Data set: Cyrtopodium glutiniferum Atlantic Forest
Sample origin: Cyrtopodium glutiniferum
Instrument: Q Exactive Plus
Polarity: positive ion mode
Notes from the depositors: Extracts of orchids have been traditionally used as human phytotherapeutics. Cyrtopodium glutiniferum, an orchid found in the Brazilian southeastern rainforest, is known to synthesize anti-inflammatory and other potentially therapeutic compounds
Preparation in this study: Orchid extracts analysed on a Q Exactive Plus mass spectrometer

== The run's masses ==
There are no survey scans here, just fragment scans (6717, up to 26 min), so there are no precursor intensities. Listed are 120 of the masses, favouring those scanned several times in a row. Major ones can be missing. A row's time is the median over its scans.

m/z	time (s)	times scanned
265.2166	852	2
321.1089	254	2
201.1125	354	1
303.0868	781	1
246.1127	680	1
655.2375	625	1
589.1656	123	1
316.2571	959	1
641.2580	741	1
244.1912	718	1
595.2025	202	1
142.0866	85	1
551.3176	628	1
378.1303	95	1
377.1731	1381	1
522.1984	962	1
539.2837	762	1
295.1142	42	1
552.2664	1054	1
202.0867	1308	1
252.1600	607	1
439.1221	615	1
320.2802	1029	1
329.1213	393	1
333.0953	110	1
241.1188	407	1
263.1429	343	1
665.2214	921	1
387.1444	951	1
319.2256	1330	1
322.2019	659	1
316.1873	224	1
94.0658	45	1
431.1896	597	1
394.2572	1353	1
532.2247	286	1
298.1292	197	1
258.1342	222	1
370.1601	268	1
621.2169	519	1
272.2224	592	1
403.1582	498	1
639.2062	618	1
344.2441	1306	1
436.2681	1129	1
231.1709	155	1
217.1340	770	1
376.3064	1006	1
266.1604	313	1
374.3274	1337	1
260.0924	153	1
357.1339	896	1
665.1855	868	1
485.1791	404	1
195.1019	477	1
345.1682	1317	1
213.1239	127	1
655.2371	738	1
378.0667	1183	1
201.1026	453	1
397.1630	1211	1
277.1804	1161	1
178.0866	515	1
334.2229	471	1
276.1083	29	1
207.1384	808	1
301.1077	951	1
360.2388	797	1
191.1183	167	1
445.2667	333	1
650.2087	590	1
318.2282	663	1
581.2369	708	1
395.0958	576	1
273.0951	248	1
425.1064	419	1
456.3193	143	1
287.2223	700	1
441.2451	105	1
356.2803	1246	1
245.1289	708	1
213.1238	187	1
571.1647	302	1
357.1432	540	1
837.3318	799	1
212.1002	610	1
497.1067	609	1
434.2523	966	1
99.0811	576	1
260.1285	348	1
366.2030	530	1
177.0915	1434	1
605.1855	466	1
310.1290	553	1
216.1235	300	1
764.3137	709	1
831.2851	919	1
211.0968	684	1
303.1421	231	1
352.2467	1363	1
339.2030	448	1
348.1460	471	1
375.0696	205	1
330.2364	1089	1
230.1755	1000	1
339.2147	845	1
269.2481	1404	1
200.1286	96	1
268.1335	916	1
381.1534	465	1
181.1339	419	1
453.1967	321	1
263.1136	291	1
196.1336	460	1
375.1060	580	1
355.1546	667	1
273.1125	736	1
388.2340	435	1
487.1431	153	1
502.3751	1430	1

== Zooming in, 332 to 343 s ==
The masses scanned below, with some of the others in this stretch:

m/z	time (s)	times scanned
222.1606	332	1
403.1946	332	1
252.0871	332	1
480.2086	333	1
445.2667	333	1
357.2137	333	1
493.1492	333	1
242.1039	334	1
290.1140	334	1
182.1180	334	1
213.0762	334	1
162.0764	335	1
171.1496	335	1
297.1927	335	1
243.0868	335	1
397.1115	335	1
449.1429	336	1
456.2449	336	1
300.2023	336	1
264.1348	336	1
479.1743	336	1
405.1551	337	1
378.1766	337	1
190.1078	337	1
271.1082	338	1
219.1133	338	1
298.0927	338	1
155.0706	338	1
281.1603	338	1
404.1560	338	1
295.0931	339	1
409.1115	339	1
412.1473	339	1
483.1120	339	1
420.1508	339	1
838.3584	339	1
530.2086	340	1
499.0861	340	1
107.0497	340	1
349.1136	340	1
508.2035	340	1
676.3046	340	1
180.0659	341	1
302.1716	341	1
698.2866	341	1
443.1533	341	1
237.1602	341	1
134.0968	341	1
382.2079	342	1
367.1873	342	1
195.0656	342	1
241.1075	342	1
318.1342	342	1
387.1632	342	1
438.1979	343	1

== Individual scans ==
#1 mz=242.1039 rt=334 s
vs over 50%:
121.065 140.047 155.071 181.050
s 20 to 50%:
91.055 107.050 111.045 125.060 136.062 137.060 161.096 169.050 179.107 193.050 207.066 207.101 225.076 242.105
Small ions: 169.050 C8H9O4+, 136.062 C5H6N5+, 125.060 C7H9O2+, 121.065 C8H9O+, 111.045 C6H7O2+, 107.050 C7H7O+, 91.055 C7H7+. Often a marker: 136.062 (protonated adenine), 91.055 (benzyl or tropylium); isomers are possible.

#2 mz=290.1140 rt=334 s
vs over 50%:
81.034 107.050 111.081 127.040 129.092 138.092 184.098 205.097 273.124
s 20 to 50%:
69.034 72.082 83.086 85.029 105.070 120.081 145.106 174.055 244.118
C14H16N3O4+; most likely C14H15N3O4 as [M+H]+. No structure assigned. Likely class: Carboxylic acids and derivatives. A better scan would help confirm this.
Assigned peaks:
69.034 C4H5O+
72.082 C4H10N+
81.034 C5H5O+
83.086 C6H11+
85.029 C4H5O2+
105.070 C8H9+
107.050 C7H7O+
111.081 C7H11O+
120.081 C8H10N+
127.040 C6H7O3+
138.092 C8H12NO+
174.055 C10H8NO2+
205.097 C11H13N2O2+

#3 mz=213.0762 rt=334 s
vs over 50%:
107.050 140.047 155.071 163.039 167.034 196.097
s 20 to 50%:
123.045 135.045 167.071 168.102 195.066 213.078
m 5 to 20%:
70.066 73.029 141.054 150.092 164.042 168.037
C10H13O5+; most likely C10H12O5 as [M+H]+. No structure assigned. Likely class: Organooxygen compounds.
Assigned peaks:
73.029 C3H5O2+
107.050 C7H7O+
123.045 C7H7O2+
135.045 C8H7O2+
140.047 C7H8O3+•
155.071 C8H11O3+
163.039 C9H7O3+
167.034 C8H7O4+
167.071 C9H11O3+
195.066 C10H11O4+
213.078 C10H13O5+ (precursor)

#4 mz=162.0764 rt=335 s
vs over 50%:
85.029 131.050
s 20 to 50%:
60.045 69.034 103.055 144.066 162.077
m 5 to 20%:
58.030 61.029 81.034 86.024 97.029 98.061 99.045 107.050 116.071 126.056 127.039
Composition C6H12NO4+; not identified further. May be an in-source fragment.
Assigned peaks:
58.030 C2H4NO+
60.045 C2H6NO+
61.029 C2H5O2+
69.034 C4H5O+
81.034 C5H5O+
85.029 C4H5O2+
86.024 C3H4NO2+
97.029 C5H5O2+
98.061 C5H8NO+
99.045 C5H7O2+
116.071 C5H10NO2+
126.056 C6H8NO2+
127.039 C6H7O3+
144.066 C6H10NO3+
162.077 C6H12NO4+ (precursor)

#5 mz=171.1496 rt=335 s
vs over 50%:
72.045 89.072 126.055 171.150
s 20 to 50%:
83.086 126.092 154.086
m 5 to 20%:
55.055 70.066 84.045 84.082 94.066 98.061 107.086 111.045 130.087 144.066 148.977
C9H19N2O+; most likely C9H18N2O as [M+H]+. No structure assigned.
Assigned peaks:
55.055 C4H7+
70.066 C4H8N+
72.045 C3H6NO+
83.086 C6H11+
84.045 C4H6NO+
84.082 C5H10N+
89.072 C3H9N2O+
94.066 C6H8N+
98.061 C5H8NO+
107.086 C8H11+
126.092 C7H12NO+
171.150 C9H19N2O+ (precursor)

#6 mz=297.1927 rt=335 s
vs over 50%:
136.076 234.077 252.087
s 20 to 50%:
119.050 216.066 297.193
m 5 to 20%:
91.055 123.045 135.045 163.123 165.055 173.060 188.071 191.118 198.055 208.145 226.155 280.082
Ion formula probably C14H25N4O3+. A better scan would help confirm this.
Assigned peaks:
91.055 C7H7+
119.050 C8H7O+
123.045 C7H7O2+
135.045 C8H7O2+
136.076 C8H10NO+
163.123 C10H15N2+
165.055 C9H9O3+
191.118 C11H15N2O+
208.145 C11H18N3O+
297.193 C14H25N4O3+ (precursor)

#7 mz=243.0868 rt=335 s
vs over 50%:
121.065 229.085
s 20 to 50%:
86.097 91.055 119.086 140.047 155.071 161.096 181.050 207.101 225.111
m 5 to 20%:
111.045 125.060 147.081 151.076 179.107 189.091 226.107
Mass differences fit C5H8O4 to 111.045. Small ions: 155.071 C8H11O3+, 151.076 C9H11O2+, 125.060 C7H9O2+, 121.065 C8H9O+, 111.045 C6H7O2+, 91.055 C7H7+. Often a marker: 91.055 (benzyl or tropylium); isomers are possible.

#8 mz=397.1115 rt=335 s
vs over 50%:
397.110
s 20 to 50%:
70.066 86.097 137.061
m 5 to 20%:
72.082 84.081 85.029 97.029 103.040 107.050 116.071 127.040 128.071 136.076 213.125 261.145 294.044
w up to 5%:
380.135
Small ions: 137.061 C8H9O2+, 136.076 C8H10NO+, 128.071 C6H10NO2+, 127.040 C6H7O3+, 116.071 C5H10NO2+, 107.050 C7H7O+, 103.040 C4H7O3+, 97.029 C5H5O2+, 86.097 C5H12N+, 85.029 C4H5O2+, 84.081 C5H10N+, 72.082 C4H10N+, 70.066 C4H8N+. Often a marker: 136.076 (tyrosine immonium), 86.097 (leucine or isoleucine immonium), 70.066 (proline immonium); isomers are possible.

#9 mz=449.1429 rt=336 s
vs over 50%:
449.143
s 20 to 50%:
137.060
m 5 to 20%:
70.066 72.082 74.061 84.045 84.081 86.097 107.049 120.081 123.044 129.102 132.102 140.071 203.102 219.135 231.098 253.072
Small ions: 123.044 C7H7O2+, 120.081 C8H10N+, 107.049 C7H7O+, 86.097 C5H12N+, 84.081 C5H10N+, 84.045 C4H6NO+, 74.061 C3H8NO+, 72.082 C4H10N+. Often a marker: 120.081 (phenylalanine immonium), 86.097 (leucine or isoleucine immonium), 84.081 (lysine or pipecolate immonium); isomers are possible.

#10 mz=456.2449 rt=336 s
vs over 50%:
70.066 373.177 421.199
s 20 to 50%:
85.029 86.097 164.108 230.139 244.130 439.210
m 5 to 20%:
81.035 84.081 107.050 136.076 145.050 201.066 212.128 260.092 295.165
Small ions: 164.108 C10H14NO+, 107.050 C7H7O+, 86.097 C5H12N+, 85.029 C4H5O2+, 84.081 C5H10N+, 70.066 C4H8N+. Often a marker: 86.097 (leucine or isoleucine immonium), 84.081 (lysine or pipecolate immonium), 70.066 (proline immonium); isomers are possible.

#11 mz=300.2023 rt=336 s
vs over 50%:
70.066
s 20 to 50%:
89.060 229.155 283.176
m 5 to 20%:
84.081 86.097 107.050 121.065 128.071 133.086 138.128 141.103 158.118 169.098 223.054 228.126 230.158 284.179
Ion formula probably C12H30NO7+. This ion alone may not settle the call.
Assigned peaks:
89.060 C4H9O2+
107.050 C7H7O+
121.065 C8H9O+
133.086 C6H13O3+
158.118 C8H16NO2+

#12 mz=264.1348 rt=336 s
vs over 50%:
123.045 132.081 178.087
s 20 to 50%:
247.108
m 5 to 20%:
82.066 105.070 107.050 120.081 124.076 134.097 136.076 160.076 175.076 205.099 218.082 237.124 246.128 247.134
Ion formula probably C13H18N3O3+.
Assigned peaks:
82.066 C5H8N+
105.070 C8H9+
107.050 C7H7O+
120.081 C8H10N+
123.045 C7H7O2+
124.076 C7H10NO+
132.081 C9H10N+
134.097 C9H12N+
136.076 C8H10NO+
160.076 C10H10NO+
175.076 C11H11O2+
178.087 C10H12NO2+
218.082 C12H12NO3+
247.108 C13H15N2O3+

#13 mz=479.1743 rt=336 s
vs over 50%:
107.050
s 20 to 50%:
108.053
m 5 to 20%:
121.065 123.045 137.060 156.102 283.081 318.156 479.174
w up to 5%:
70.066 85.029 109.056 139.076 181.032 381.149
C18H32NaO13+; most likely C18H32O13 as [M+Na]+. No structure assigned. This ion alone may not settle the call.
Assigned peaks:
107.050 C7H7O+
121.065 C8H9O+
123.045 C7H7O2+
137.060 C8H9O2+
283.081 C11H16NaO7+
479.174 C18H32NaO13+ (precursor)

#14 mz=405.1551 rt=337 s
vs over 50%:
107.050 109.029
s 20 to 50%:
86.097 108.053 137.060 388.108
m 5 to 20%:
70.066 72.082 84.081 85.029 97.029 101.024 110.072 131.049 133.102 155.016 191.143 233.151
Small ions: 133.102 C10H13+, 110.072 C5H8N3+, 109.029 C6H5O2+, 107.050 C7H7O+, 101.024 C4H5O3+, 97.029 C5H5O2+, 86.097 C5H12N+, 85.029 C4H5O2+, 84.081 C5H10N+, 72.082 C4H10N+, 70.066 C4H8N+. Often a marker: 110.072 (histidine immonium), 86.097 (leucine or isoleucine immonium), 84.081 (lysine or pipecolate immonium); isomers are possible.

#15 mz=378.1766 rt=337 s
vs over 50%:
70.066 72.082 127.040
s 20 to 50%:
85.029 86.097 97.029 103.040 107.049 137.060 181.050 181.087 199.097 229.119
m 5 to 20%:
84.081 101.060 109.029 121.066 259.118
Ion formula probably C16H28NO9+.
Assigned peaks:
85.029 C4H5O2+
97.029 C5H5O2+
101.060 C5H9O2+
103.040 C4H7O3+
107.049 C7H7O+
109.029 C6H5O2+
121.066 C8H9O+
127.040 C6H7O3+
137.060 C8H9O2+
181.050 C9H9O4+
181.087 C10H13O3+
199.097 C10H15O4+

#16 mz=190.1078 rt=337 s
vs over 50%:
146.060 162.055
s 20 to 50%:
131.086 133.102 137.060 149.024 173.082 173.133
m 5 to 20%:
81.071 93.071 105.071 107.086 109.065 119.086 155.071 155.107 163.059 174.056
C8H16NO4+; most likely C8H12O4 as [M+NH4]+. No structure assigned. Some main peaks are unassigned, so the spectrum may be mixed.

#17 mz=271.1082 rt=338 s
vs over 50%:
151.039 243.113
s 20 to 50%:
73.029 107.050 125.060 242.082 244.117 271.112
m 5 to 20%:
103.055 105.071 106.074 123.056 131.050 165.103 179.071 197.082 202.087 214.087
Ion formula probably C15H15N2O3+.
Assigned peaks:
73.029 C3H5O2+
103.055 C8H7+
105.071 C8H9+
107.050 C7H7O+
123.056 C6H7N2O+
125.060 C7H9O2+
131.050 C9H7O+
151.039 C8H7O3+
179.071 C10H11O3+
202.087 C12H12NO2+
214.087 C13H12NO2+
242.082 C14H12NO3+
243.113 C14H15N2O2+
271.112 C15H15N2O3+ (precursor)

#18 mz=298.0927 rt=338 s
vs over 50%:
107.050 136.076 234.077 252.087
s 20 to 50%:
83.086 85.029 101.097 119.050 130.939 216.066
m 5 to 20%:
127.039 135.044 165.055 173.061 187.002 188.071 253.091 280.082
[M+H]+ of C13H15NO7; a weak lead is O=C(O)CC(O)C(=O)NC(Cc1ccc(O)cc1)C(=O)O or something close to it. Likely class: Carboxylic acids and derivatives.
Ranked candidates for C13H15NO7 [M+H]+:
0.28 O=C(O)CC(O)C(=O)NC(Cc1ccc(O)cc1)C(=O)O
0.04 O=C(CC(O)C(=O)O)NC(Cc1ccc(O)cc1)C(=O)O (in silico)
0.68 other
Assigned peaks:
83.086 C6H11+
85.029 C4H5O2+
107.050 C7H7O+
119.050 C8H7O+
127.039 C6H7O3+
135.044 C8H7O2+
136.076 C8H10NO+
165.055 C9H9O3+
173.061 C11H9O2+
188.071 C11H10NO2+
216.066 C12H10NO3+
234.077 C12H12NO4+
252.087 C12H14NO5+
280.082 C13H14NO6+

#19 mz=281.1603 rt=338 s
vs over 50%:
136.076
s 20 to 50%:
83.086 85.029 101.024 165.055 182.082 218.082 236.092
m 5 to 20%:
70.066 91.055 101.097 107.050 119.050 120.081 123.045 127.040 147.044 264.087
Mass differences fit C6H12O6 to 101.097. Small ions: 136.076 C8H10NO+, 120.081 C8H10N+, 101.097 C6H13O+, 83.086 C6H11+. Often a marker: 136.076 (tyrosine immonium); isomers are possible.

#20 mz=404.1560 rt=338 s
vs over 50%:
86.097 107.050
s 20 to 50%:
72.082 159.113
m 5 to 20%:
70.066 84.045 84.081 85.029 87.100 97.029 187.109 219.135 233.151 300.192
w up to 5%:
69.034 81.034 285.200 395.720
Ion formula probably C17H26NO10+. This ion alone may not settle the call.
Assigned peaks:
69.034 C4H5O+
70.066 C4H8N+
72.082 C4H10N+
81.034 C5H5O+
84.045 C4H6NO+
84.081 C5H10N+
85.029 C4H5O2+
86.097 C5H12N+
97.029 C5H5O2+
107.050 C7H7O+

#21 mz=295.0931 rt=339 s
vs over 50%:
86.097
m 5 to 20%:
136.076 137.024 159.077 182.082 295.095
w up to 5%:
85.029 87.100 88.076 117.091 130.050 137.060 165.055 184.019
Ion formula probably C13H15N2O6+. A better scan would help confirm this.

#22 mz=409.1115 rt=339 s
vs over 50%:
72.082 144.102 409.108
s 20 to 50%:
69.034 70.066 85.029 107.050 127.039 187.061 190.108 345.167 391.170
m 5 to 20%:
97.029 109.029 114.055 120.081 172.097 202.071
Small ions: 144.102 C7H14NO2+, 127.039 C6H7O3+, 120.081 C8H10N+, 114.055 C5H8NO2+, 109.029 C6H5O2+, 107.050 C7H7O+, 97.029 C5H5O2+, 85.029 C4H5O2+, 70.066 C4H8N+, 69.034 C4H5O+. Often a marker: 120.081 (phenylalanine immonium), 70.066 (proline immonium); isomers are possible.

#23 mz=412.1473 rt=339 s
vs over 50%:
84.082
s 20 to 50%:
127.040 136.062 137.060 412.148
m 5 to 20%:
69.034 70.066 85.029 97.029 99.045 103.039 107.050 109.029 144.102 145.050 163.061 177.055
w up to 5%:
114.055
Small ions: 136.062 C5H6N5+, 127.040 C6H7O3+, 109.029 C6H5O2+, 107.050 C7H7O+, 103.039 C4H7O3+, 99.045 C5H7O2+, 97.029 C5H5O2+, 85.029 C4H5O2+, 84.082 C5H10N+, 69.034 C4H5O+. Often a marker: 136.062 (protonated adenine), 84.082 (lysine or pipecolate immonium); isomers are possible. Ranked ion formulas (unconfirmed): C16H22N5O8+, score 0.33.

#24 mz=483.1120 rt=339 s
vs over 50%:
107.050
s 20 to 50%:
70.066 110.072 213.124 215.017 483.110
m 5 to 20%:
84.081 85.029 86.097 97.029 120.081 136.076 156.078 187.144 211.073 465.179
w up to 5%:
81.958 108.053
Small ions: 156.078 C6H10N3O2+, 120.081 C8H10N+, 110.072 C5H8N3+, 107.050 C7H7O+, 97.029 C5H5O2+, 86.097 C5H12N+, 85.029 C4H5O2+, 84.081 C5H10N+, 70.066 C4H8N+. Often a marker: 110.072 (histidine immonium), 86.097 (leucine or isoleucine immonium), 70.066 (proline immonium); isomers are possible.

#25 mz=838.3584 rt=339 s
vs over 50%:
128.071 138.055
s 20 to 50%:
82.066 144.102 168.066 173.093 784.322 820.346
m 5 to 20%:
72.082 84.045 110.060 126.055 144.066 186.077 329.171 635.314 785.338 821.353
Small ions: 144.102 C7H14NO2+, 144.066 C6H10NO3+, 138.055 C7H8NO2+, 128.071 C6H10NO2+, 126.055 C6H8NO2+, 110.060 C6H8NO+, 84.045 C4H6NO+, 82.066 C5H8N+, 72.082 C4H10N+.

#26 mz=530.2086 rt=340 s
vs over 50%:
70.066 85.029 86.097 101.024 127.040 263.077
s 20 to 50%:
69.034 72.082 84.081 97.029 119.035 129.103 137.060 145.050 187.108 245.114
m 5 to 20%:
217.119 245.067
Composition C20H36NO15+; not identified further.
Assigned peaks:
69.034 C4H5O+
85.029 C4H5O2+
97.029 C5H5O2+
101.024 C4H5O3+
119.035 C4H7O4+
127.040 C6H7O3+
137.060 C8H9O2+
145.050 C6H9O4+
245.067 C10H13O7+
263.077 C10H15O8+

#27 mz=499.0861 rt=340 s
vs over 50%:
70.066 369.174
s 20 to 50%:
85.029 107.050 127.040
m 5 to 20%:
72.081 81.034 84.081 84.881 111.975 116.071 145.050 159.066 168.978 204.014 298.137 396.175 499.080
Small ions: 145.050 C6H9O4+, 127.040 C6H7O3+, 116.071 C5H10NO2+, 107.050 C7H7O+, 85.029 C4H5O2+, 84.081 C5H10N+, 81.034 C5H5O+, 72.081 C4H10N+, 70.066 C4H8N+. Often a marker: 70.066 (proline immonium); isomers are possible.

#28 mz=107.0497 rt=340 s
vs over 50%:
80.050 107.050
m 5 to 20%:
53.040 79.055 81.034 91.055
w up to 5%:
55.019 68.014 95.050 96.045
Composition C7H7O+; not identified further.

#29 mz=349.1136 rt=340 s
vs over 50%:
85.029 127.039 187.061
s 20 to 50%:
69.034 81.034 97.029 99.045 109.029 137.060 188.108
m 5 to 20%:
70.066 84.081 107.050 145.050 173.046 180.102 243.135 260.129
Mass differences fit C6H10O5 to 187.061. Small ions: 173.046 C7H9O5+, 127.039 C6H7O3+, 109.029 C6H5O2+, 107.050 C7H7O+, 99.045 C5H7O2+, 97.029 C5H5O2+, 85.029 C4H5O2+, 84.081 C5H10N+, 81.034 C5H5O+, 70.066 C4H8N+, 69.034 C4H5O+.

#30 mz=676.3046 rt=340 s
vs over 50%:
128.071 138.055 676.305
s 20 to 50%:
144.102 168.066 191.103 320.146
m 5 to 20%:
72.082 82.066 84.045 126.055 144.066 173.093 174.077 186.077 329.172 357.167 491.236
C28H46N5O14+; most likely C28H45N5O14 as [M+H]+. No structure assigned.
Ranked candidates for C28H45N5O14 [M+H]+:
0.12 CC(=O)NC1C2OCC(O2)C(O)C1OC(C)C(=O)NC(C(=O)NC(CCC(=O)NC(CCCC(N)C(=O)O)C(=O)O)C(=O)O)C(C)C (in silico)
0.88 other
Assigned peaks:
72.082 C4H10N+
82.066 C5H8N+
84.045 C4H6NO+
126.055 C6H8NO2+
128.071 C6H10NO2+
138.055 C7H8NO2+
144.066 C6H10NO3+
144.102 C7H14NO2+
168.066 C8H10NO3+
173.093 C7H13N2O3+
174.077 C7H12NO4+
186.077 C8H12NO4+
191.103 C7H15N2O4+
329.172 C13H23N5O5+•
491.236 C19H39O14+
676.305 C28H46N5O14+ (precursor)

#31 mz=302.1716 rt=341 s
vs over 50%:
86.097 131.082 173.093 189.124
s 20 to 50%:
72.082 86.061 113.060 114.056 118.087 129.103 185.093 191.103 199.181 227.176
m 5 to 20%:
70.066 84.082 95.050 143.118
C13H24N3O5+; most likely C13H23N3O5 as [M+H]+. No structure assigned.
Assigned peaks:
70.066 C4H8N+
72.082 C4H10N+
84.082 C5H10N+
86.061 C4H8NO+
86.097 C5H12N+
95.050 C6H7O+
113.060 C6H9O2+
114.056 C5H8NO2+
118.087 C5H12NO2+
129.103 C6H13N2O+
131.082 C5H11N2O2+
143.118 C7H15N2O+
173.093 C7H13N2O3+
185.093 C8H13N2O3+
189.124 C8H17N2O3+
191.103 C7H15N2O4+
199.181 C11H23N2O+
227.176 C12H23N2O2+

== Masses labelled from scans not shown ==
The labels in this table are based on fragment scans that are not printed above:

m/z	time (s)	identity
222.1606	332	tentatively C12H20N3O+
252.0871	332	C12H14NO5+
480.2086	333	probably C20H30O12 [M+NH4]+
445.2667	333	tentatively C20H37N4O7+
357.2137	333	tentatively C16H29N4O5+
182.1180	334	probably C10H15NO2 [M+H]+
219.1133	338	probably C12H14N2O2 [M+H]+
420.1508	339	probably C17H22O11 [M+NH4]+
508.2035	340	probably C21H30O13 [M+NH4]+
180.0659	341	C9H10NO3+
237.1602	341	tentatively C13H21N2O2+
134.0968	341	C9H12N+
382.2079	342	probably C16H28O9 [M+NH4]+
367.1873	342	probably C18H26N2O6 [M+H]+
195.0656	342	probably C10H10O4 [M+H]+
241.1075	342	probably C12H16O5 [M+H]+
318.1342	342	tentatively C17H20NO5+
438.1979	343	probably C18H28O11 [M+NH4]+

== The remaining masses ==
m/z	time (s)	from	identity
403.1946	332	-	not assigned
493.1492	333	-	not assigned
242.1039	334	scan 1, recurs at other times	not assigned (perhaps background, or a peak's tail)
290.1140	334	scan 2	probably C14H15N3O4 [M+H]+
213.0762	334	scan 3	probably C10H12O5 [M+H]+
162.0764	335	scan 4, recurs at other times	C6H12NO4+ (perhaps background, or a peak's tail)
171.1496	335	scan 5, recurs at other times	probably C9H18N2O [M+H]+ (perhaps background, or a peak's tail)
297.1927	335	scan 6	tentatively C14H25N4O3+
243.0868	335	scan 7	not assigned
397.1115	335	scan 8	not assigned
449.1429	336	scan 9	not assigned
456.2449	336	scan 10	not assigned
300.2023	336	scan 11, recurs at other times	tentatively C12H30NO7+ (perhaps background, or a peak's tail)
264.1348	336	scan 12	tentatively C13H18N3O3+
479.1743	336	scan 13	probably C18H32O13 [M+Na]+
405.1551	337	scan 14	not assigned
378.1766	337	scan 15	tentatively C16H28NO9+
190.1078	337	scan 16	probably C8H12O4 [M+NH4]+ (the spectrum may be mixed)
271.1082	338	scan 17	tentatively C15H15N2O3+
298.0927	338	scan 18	tentatively O=C(O)CC(O)C(=O)NC(Cc1ccc(O)cc1)C(=O)O or an isomer, C13H15NO7 [M+H]+
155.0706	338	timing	probably [M+H-H2O]+ of the molecule that gives 190.1078 (C8H12O4)
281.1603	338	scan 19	not assigned
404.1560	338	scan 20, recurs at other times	tentatively C17H26NO10+ (perhaps background, or a peak's tail)
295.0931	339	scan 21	tentatively C13H15N2O6+
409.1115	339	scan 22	not assigned
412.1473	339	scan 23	not assigned
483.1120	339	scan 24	not assigned
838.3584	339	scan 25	not assigned
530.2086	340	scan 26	C20H36NO15+
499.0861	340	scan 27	not assigned
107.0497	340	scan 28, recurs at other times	probably C7H7O+ (perhaps background, or a peak's tail)
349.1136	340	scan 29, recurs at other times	not assigned (perhaps background, or a peak's tail)
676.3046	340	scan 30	probably C28H45N5O14 [M+H]+
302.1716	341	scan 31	probably C13H23N3O5 [M+H]+
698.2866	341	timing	probably [M+Na]+ of the molecule that gives 676.3046 (C28H45N5O14)
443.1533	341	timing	probably [M+Na]+ of the molecule that gives 438.1979 (C18H28O11)
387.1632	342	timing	probably [M+Na]+ of the molecule that gives 382.2079 (C16H28O9)

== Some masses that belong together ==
- At 337 s, 2 masses probably come from one molecule, C8H12O4: 190.1078 [M+NH4]+ and 155.0706 [M+H-H2O]+.
- At 340 s, 2 masses probably come from one molecule, C28H45N5O14: 676.3046 [M+H]+ and 698.2866 [M+Na]+.
- At 342 s, 2 masses probably come from one molecule, C16H28O9: 382.2079 [M+NH4]+ and 387.1632 [M+Na]+.
- At 343 s, 2 masses probably come from one molecule, C18H28O11: 438.1979 [M+NH4]+ and 443.1533 [M+Na]+.